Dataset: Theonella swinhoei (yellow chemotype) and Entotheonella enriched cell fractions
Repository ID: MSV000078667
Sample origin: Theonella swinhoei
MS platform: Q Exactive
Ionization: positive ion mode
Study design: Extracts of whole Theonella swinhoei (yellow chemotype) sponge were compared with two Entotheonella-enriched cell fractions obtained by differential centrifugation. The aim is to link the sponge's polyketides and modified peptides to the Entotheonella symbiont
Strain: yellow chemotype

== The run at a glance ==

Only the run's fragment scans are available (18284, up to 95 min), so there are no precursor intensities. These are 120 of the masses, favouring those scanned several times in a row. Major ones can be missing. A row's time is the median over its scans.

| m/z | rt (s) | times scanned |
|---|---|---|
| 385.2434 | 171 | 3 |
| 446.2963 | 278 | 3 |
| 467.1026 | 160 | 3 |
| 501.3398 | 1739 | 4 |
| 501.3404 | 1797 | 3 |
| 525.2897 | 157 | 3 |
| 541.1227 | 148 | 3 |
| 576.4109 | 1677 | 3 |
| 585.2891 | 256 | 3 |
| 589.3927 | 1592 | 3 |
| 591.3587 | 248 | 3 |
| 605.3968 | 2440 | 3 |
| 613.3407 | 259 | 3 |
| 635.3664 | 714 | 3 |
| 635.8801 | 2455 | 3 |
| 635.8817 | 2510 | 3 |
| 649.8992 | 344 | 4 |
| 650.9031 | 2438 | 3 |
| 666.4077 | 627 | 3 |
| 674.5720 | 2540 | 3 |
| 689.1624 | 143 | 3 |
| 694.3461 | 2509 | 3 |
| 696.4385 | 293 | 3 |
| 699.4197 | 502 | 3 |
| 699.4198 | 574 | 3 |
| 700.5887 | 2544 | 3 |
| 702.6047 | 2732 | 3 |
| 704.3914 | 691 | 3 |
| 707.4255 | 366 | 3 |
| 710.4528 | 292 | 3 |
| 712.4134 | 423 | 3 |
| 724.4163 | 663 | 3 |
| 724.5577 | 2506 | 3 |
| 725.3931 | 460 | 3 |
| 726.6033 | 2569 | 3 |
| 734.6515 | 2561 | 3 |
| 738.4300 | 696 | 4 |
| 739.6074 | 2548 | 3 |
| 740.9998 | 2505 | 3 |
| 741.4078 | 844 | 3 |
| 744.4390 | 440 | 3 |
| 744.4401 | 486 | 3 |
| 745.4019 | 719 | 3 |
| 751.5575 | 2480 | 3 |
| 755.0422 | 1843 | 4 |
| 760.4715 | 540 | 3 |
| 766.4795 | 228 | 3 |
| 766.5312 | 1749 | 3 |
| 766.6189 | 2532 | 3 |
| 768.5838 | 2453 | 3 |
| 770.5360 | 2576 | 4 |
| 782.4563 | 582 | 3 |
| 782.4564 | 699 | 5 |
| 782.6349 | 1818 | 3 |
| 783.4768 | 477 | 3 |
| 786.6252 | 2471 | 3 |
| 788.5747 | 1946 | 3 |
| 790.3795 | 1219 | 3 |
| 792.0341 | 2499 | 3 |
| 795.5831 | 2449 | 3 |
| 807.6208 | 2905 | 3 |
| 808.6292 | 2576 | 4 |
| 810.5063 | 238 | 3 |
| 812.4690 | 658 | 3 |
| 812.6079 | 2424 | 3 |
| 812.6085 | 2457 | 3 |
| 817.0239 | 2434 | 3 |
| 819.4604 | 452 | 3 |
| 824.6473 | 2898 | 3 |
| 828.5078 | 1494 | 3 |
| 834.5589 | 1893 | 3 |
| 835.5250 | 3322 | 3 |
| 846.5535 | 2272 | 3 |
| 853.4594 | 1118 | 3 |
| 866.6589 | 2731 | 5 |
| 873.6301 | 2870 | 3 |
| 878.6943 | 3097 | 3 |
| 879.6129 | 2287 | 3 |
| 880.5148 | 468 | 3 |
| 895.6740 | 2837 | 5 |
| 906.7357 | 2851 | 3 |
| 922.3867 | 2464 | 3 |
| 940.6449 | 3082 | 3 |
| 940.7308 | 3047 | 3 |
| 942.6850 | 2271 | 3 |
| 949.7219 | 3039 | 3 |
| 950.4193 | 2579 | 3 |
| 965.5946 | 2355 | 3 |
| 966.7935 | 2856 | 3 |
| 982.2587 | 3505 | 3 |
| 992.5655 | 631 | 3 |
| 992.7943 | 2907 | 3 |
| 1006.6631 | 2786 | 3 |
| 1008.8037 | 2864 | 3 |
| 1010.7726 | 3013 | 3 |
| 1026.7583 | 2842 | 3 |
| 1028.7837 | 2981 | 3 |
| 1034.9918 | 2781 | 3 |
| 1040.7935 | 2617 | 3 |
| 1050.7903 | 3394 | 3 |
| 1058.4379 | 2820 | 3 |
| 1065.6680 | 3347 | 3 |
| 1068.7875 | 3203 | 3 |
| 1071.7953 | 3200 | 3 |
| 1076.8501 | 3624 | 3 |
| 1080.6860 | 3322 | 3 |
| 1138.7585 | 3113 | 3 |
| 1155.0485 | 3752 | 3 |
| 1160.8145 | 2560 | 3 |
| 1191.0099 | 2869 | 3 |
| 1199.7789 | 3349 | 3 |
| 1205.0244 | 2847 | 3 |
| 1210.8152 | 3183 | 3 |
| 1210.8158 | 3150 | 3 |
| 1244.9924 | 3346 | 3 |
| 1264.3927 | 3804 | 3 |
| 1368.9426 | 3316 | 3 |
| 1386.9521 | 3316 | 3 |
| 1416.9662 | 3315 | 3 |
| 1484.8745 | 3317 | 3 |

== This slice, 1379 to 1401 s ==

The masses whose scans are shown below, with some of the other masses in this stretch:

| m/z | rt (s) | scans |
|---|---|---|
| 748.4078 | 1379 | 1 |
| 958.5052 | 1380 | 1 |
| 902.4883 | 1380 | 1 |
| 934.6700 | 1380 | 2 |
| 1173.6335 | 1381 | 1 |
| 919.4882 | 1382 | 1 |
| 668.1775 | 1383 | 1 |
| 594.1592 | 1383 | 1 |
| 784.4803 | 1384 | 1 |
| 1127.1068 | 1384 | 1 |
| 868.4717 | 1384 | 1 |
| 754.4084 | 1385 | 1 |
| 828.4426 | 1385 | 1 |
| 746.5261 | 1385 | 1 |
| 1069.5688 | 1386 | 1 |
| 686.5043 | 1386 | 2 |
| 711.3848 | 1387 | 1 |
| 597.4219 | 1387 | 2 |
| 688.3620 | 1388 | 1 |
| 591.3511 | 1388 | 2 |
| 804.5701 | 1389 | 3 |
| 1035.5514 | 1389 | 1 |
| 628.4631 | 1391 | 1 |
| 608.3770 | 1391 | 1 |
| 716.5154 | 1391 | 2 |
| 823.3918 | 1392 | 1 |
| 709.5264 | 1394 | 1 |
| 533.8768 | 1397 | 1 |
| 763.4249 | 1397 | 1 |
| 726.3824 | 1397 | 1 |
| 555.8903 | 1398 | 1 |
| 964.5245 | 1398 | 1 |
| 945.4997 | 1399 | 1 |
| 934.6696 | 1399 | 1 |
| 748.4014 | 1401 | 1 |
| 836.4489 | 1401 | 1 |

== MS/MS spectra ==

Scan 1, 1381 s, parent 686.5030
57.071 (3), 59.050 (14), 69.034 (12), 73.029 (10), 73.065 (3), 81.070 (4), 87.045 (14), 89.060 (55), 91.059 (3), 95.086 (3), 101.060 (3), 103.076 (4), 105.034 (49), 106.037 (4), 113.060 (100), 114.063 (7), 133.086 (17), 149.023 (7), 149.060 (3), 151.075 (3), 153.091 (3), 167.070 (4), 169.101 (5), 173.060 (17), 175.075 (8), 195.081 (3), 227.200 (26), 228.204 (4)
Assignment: Tentative composition C34H72NO12+. This spectrum alone may not be enough to confirm it. (p = 0.68).
Ranked candidates for C34H68O12 [M+NH4]+: CCCCCCCCCCCCOCCOCCOCCOCCOCCOCCOCCOCCOCCOCCOC(C)=O: 0.27; none of these: 0.73
Peak formulas, by exact mass: 59.050 = C3H7O+; 69.034 = C4H5O+; 73.029 = C3H5O2+; 81.070 = C6H9+; 87.045 = C4H7O2+; 89.060 = C4H9O2+; 105.034 = C7H5O+; 113.060 = C6H9O2+; 169.101 = C13H13+; 175.075 = C11H11O2+; 227.200 = C14H27O2+

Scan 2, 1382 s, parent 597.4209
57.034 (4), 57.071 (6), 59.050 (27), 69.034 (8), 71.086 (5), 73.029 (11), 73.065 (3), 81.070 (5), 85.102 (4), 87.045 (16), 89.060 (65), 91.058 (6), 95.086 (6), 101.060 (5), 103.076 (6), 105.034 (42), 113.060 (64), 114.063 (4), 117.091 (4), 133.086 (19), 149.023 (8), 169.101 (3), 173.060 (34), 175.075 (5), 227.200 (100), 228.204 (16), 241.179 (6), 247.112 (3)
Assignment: Tentative composition C30H61O11+. (p = 0.68).
Ranked candidates for C30H60O11 [M+H]+: CCCCCCCCCCCC(=O)OCCOCCOCCOCCOCCOCCOCCOCCOCCO: 0.28; none of these: 0.72
Peak formulas, by exact mass: 57.034 = C3H5O+; 57.071 = C4H9+; 59.050 = C3H7O+; 69.034 = C4H5O+; 71.086 = C5H11+; 73.029 = C3H5O2+; 81.070 = C6H9+; 87.045 = C4H7O2+; 89.060 = C4H9O2+; 95.086 = C7H11+; 101.060 = C5H9O2+; 103.076 = C5H11O2+; 105.034 = C7H5O+; 113.060 = C6H9O2+; 175.075 = C11H11O2+; 227.200 = C14H27O2+; 241.179 = C14H25O3+

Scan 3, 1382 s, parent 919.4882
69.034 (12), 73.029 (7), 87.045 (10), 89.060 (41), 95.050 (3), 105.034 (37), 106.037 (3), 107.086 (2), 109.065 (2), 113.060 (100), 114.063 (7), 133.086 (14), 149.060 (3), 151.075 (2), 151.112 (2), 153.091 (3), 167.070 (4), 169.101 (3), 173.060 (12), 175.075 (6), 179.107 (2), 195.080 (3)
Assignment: Low-mass fragments fit 89.060 C4H9O2+, 87.045 C4H7O2+, 73.029 C3H5O2+. Possible markers: 89.060 (polyethylene glycol unit). No confident formula. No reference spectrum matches.

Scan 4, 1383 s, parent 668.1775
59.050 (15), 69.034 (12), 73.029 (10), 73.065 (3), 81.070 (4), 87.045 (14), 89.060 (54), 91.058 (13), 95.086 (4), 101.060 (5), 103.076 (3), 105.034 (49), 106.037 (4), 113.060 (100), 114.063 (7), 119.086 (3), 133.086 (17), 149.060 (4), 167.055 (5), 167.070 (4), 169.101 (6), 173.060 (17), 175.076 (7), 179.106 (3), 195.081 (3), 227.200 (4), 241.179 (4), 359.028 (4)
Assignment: Low-mass fragments fit 89.060 C4H9O2+, 87.045 C4H7O2+, 73.029 C3H5O2+, 59.050 C3H7O+. Possible markers: 89.060 (polyethylene glycol unit). Candidate ion formulas, none certain: C36H30NO12+, score 0.23. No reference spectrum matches.

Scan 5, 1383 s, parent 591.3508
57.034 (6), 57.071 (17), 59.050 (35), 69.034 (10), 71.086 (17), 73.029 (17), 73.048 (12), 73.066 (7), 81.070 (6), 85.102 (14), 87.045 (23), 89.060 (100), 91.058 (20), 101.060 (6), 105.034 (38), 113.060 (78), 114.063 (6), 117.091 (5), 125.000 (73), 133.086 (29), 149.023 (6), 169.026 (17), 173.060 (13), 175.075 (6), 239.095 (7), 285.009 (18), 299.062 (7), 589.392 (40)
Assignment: Tentative composition C26H56O12P+. (p = 0.69).
Ranked candidates for C26H55O12P [M+H]+: CCCCCCCCCCOCCOCCOCCOCCOCCOCCOCCOCCOP(=O)(O)O (in silico): 0.17; none of these: 0.83
Peak formulas, by exact mass: 57.034 = C3H5O+; 57.071 = C4H9+; 59.050 = C3H7O+; 69.034 = C4H5O+; 71.086 = C5H11+; 73.029 = C3H5O2+; 73.066 = C4H9O+; 81.070 = C6H9+; 85.102 = C6H13+; 87.045 = C4H7O2+; 89.060 = C4H9O2+; 101.060 = C5H9O2+; 105.034 = C7H5O+; 113.060 = C6H9O2+; 117.091 = C6H13O2+; 125.000 = C2H6O4P+; 169.026 = C4H10O5P+; 175.075 = C11H11O2+

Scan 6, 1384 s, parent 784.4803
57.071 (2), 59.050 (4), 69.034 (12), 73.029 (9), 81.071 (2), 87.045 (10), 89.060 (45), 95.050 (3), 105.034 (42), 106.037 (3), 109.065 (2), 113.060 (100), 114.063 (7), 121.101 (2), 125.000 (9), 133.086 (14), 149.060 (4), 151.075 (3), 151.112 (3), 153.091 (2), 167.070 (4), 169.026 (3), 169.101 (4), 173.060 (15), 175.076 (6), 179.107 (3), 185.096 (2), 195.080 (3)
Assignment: Low-mass fragments fit 89.060 C4H9O2+, 87.045 C4H7O2+, 73.029 C3H5O2+. Possible markers: 89.060 (polyethylene glycol unit). No confident formula. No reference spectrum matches.

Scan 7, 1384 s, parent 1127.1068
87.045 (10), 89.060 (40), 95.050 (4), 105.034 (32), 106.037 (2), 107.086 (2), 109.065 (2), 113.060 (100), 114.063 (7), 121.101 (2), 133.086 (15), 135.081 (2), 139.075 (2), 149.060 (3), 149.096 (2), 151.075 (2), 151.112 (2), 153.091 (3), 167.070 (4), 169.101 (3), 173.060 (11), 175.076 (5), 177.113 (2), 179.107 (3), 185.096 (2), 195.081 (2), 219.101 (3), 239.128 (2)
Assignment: Low-mass fragments fit 89.060 C4H9O2+, 87.045 C4H7O2+. Possible markers: 89.060 (polyethylene glycol unit). No confident formula. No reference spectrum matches.

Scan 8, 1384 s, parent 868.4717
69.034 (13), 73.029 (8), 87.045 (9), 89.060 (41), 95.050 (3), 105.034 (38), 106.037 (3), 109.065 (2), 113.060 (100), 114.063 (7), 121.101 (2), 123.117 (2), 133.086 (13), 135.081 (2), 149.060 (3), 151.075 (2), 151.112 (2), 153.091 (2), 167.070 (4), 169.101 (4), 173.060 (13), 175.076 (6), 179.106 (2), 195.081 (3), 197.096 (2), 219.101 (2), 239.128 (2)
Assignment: Low-mass fragments fit 89.060 C4H9O2+, 87.045 C4H7O2+, 73.029 C3H5O2+. Possible markers: 89.060 (polyethylene glycol unit). No confident formula. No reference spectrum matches.

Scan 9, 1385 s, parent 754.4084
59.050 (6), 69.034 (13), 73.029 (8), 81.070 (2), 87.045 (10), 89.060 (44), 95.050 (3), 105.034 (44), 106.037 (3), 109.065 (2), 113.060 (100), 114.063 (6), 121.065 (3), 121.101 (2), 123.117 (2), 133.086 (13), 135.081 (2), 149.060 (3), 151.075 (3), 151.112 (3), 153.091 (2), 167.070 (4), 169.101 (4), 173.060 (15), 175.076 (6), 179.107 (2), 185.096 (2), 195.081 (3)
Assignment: Low-mass fragments fit 89.060 C4H9O2+, 87.045 C4H7O2+, 73.029 C3H5O2+, 59.050 C3H7O+. Possible markers: 89.060 (polyethylene glycol unit). No confident formula. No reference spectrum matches.

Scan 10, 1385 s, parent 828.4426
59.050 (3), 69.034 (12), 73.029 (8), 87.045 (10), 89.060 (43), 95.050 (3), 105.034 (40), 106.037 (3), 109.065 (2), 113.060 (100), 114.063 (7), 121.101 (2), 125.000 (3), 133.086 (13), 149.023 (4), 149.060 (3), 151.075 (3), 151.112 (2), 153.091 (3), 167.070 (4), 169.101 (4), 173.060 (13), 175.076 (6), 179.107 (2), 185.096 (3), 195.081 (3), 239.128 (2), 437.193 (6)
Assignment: Low-mass fragments fit 89.060 C4H9O2+, 87.045 C4H7O2+, 73.029 C3H5O2+. Possible markers: 89.060 (polyethylene glycol unit). No confident formula. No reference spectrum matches.

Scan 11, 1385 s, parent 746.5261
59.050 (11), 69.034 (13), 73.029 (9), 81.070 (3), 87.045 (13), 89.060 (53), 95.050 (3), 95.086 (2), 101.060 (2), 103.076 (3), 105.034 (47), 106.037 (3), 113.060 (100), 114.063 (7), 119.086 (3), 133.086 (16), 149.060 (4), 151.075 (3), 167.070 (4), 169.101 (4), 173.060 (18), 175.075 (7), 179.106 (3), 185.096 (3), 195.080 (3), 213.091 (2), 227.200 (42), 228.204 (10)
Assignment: Tentative composition C36H76NO14+. (p = 0.69).
Ranked candidates for C36H72O14 [M+NH4]+: CCCCCCCCCCCC(=O)OCCOCCOCCOCCOCCOCCOCCOCCOCCOCCOCCOCCO: 0.34; none of these: 0.66
Peak formulas, by exact mass: 59.050 = C3H7O+; 69.034 = C4H5O+; 73.029 = C3H5O2+; 87.045 = C4H7O2+; 89.060 = C4H9O2+; 105.034 = C7H5O+; 113.060 = C6H9O2+; 169.101 = C13H13+; 175.075 = C11H11O2+; 227.200 = C14H27O2+

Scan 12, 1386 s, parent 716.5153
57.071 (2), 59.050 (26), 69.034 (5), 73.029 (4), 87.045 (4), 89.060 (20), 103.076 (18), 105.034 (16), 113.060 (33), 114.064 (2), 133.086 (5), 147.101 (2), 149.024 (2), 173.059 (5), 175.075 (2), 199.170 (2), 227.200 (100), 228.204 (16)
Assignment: Tentatively CCCCCCCCCCCC(=O)OCCOCCOCCOCCOCCOCCOCCOCCOCCOCCOCCOC or a related isomer (C35H70O13, [M+NH4]+). (p = 0.61).
Peak formulas, by exact mass: 59.050 = C3H7O+; 69.034 = C4H5O+; 73.029 = C3H5O2+; 87.045 = C4H7O2+; 89.060 = C4H9O2+; 103.076 = C5H11O2+; 105.034 = C7H5O+; 113.060 = C6H9O2+; 227.200 = C14H27O2+

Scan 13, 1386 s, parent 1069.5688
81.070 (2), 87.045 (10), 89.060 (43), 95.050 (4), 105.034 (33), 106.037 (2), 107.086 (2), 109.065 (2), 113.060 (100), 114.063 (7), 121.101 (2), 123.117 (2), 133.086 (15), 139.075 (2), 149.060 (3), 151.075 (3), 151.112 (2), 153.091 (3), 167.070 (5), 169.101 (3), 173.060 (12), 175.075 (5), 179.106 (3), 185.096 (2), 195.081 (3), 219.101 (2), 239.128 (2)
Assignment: Tentative composition C58H85O18+. (p = 0.51).
Peak formulas, by exact mass: 87.045 = C4H7O2+; 89.060 = C4H9O2+; 105.034 = C7H5O+; 113.060 = C6H9O2+; 167.070 = C9H11O3+; 175.075 = C11H11O2+

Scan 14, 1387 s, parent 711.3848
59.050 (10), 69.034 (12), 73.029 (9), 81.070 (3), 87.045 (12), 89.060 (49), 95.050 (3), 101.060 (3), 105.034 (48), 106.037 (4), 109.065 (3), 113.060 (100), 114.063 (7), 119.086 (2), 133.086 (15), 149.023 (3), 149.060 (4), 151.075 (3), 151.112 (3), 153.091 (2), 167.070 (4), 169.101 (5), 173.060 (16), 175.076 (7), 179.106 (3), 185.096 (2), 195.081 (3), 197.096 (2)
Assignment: Low-mass fragments fit 89.060 C4H9O2+, 87.045 C4H7O2+, 73.029 C3H5O2+, 59.050 C3H7O+. Possible markers: 89.060 (polyethylene glycol unit). Candidate ion formulas, none certain: C33H59O16+, score 0.08. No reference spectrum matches.

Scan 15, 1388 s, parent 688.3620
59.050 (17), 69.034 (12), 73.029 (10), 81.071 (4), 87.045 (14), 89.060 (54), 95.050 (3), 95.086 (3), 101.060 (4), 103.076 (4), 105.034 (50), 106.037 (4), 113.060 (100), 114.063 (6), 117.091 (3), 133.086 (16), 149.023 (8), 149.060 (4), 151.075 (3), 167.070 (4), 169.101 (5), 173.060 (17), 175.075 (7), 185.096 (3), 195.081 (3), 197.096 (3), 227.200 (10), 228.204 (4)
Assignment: Low-mass fragments fit 89.060 C4H9O2+, 87.045 C4H7O2+, 73.029 C3H5O2+, 59.050 C3H7O+. Possible markers: 89.060 (polyethylene glycol unit). No confident formula. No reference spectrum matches.

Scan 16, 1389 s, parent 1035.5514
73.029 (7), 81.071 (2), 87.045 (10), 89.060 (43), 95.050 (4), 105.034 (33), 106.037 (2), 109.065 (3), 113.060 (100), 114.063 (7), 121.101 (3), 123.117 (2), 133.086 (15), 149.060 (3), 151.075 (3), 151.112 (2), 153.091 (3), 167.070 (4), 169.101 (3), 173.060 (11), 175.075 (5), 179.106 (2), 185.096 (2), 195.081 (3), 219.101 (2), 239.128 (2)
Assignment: Low-mass fragments fit 89.060 C4H9O2+, 87.045 C4H7O2+, 73.029 C3H5O2+. Possible markers: 89.060 (polyethylene glycol unit). No confident formula. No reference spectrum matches.

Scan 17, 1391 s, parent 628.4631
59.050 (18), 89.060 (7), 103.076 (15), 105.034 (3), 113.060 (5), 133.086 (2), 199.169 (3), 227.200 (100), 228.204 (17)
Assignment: C31H66NO11+; most likely C31H62O11 as [M+NH4]+. No structure assigned. (p = 0.97).
Ranked candidates for C31H62O11 [M+NH4]+: CCCCCCCCCCCC(=O)OCCOCCOCCOCCOCCOCCOCCOCCOCCOC: 0.59; none of these: 0.41
Peak formulas, by exact mass: 59.050 = C3H7O+; 89.060 = C4H9O2+; 103.076 = C5H11O2+; 113.060 = C6H9O2+; 227.200 = C14H27O2+

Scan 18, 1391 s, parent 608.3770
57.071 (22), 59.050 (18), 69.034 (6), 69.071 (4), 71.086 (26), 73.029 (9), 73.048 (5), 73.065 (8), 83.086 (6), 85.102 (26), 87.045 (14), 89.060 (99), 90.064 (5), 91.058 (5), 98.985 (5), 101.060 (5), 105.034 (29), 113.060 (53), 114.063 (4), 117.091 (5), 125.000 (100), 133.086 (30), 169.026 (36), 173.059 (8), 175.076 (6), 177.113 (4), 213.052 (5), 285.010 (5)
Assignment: The ion is C28H59KNO10+. This ion alone may not settle the call. (p = 0.97).
Peak formulas, by exact mass: 57.071 = C4H9+; 59.050 = C3H7O+; 69.034 = C4H5O+; 71.086 = C5H11+; 73.029 = C3H5O2+; 73.065 = C4H9O+; 83.086 = C6H11+; 85.102 = C6H13+; 87.045 = C4H7O2+; 89.060 = C4H9O2+; 98.985 = C2H4KO2+; 101.060 = C5H9O2+; 105.034 = C7H5O+; 113.060 = C6H9O2+; 117.091 = C6H13O2+; 125.000 = C4H6KO2+; 169.026 = C6H10KO3+; 175.076 = C11H11O2+; 177.113 = C8H17O4+; 213.052 = C8H14KO4+

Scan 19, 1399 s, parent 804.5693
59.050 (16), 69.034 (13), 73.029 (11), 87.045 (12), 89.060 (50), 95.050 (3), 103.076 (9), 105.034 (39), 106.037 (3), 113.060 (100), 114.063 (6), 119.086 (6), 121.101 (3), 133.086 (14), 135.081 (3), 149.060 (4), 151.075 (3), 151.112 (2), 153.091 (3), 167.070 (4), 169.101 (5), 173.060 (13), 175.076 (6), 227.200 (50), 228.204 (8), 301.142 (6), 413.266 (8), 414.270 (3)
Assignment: Tentative composition C39H82NO15+. (p = 0.55).
Ranked candidates for C39H78O15 [M+NH4]+: CCCCCCCCCCCC(=O)OCCOCCOCCOCCOCCOCCOCCOCCOCCOCCOCCOCCOCCOC: 0.27; none of these: 0.73
Peak formulas, by exact mass: 59.050 = C3H7O+; 69.034 = C4H5O+; 73.029 = C3H5O2+; 87.045 = C4H7O2+; 89.060 = C4H9O2+; 103.076 = C5H11O2+; 105.034 = C7H5O+; 113.060 = C6H9O2+; 119.086 = C9H11+; 169.101 = C13H13+; 175.076 = C11H11O2+; 227.200 = C14H27O2+; 301.142 = C18H21O4+; 413.266 = C26H37O4+

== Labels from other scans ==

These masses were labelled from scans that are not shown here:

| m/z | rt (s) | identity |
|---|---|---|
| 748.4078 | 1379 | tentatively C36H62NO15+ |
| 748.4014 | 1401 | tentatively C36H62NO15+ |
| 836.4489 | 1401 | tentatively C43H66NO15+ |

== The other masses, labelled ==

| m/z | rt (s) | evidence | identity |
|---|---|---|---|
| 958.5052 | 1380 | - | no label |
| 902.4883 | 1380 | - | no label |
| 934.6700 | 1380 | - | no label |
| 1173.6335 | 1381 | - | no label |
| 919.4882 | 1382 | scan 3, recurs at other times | no label (perhaps background, or a peak's tail) |
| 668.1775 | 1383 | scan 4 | no label |
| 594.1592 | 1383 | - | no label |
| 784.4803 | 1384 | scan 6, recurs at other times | no label (perhaps background, or a peak's tail) |
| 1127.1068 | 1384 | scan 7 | no label |
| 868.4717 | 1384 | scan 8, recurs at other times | no label (perhaps background, or a peak's tail) |
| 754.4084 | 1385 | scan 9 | no label |
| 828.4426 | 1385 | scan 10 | no label |
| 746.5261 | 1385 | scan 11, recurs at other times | tentatively C36H76NO14+ (perhaps background, or a peak's tail) |
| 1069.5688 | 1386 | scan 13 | tentatively C58H85O18+ |
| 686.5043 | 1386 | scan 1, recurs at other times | tentatively C34H72NO12+ (perhaps background, or a peak's tail) |
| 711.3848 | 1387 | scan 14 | no label |
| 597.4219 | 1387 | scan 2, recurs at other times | tentatively C30H61O11+ (perhaps background, or a peak's tail) |
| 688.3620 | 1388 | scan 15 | no label |
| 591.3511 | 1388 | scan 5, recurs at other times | tentatively C26H56O12P+ (perhaps background, or a peak's tail) |
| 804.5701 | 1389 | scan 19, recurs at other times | tentatively C39H82NO15+ (perhaps background, or a peak's tail) |
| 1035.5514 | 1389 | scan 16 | no label |
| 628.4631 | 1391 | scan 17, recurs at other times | probably C31H62O11 [M+NH4]+ (perhaps background, or a peak's tail) |
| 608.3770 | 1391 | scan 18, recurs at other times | probably C28H59KNO10+ (perhaps background, or a peak's tail) |
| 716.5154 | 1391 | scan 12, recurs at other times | tentatively CCCCCCCCCCCC(=O)OCCOCCOCCOCCOCCOCCOCCOCCOCCOCCOCCOC or an isomer, C35H70O13 [M+NH4]+, usually a lab contaminant (perhaps background, or a peak's tail) |
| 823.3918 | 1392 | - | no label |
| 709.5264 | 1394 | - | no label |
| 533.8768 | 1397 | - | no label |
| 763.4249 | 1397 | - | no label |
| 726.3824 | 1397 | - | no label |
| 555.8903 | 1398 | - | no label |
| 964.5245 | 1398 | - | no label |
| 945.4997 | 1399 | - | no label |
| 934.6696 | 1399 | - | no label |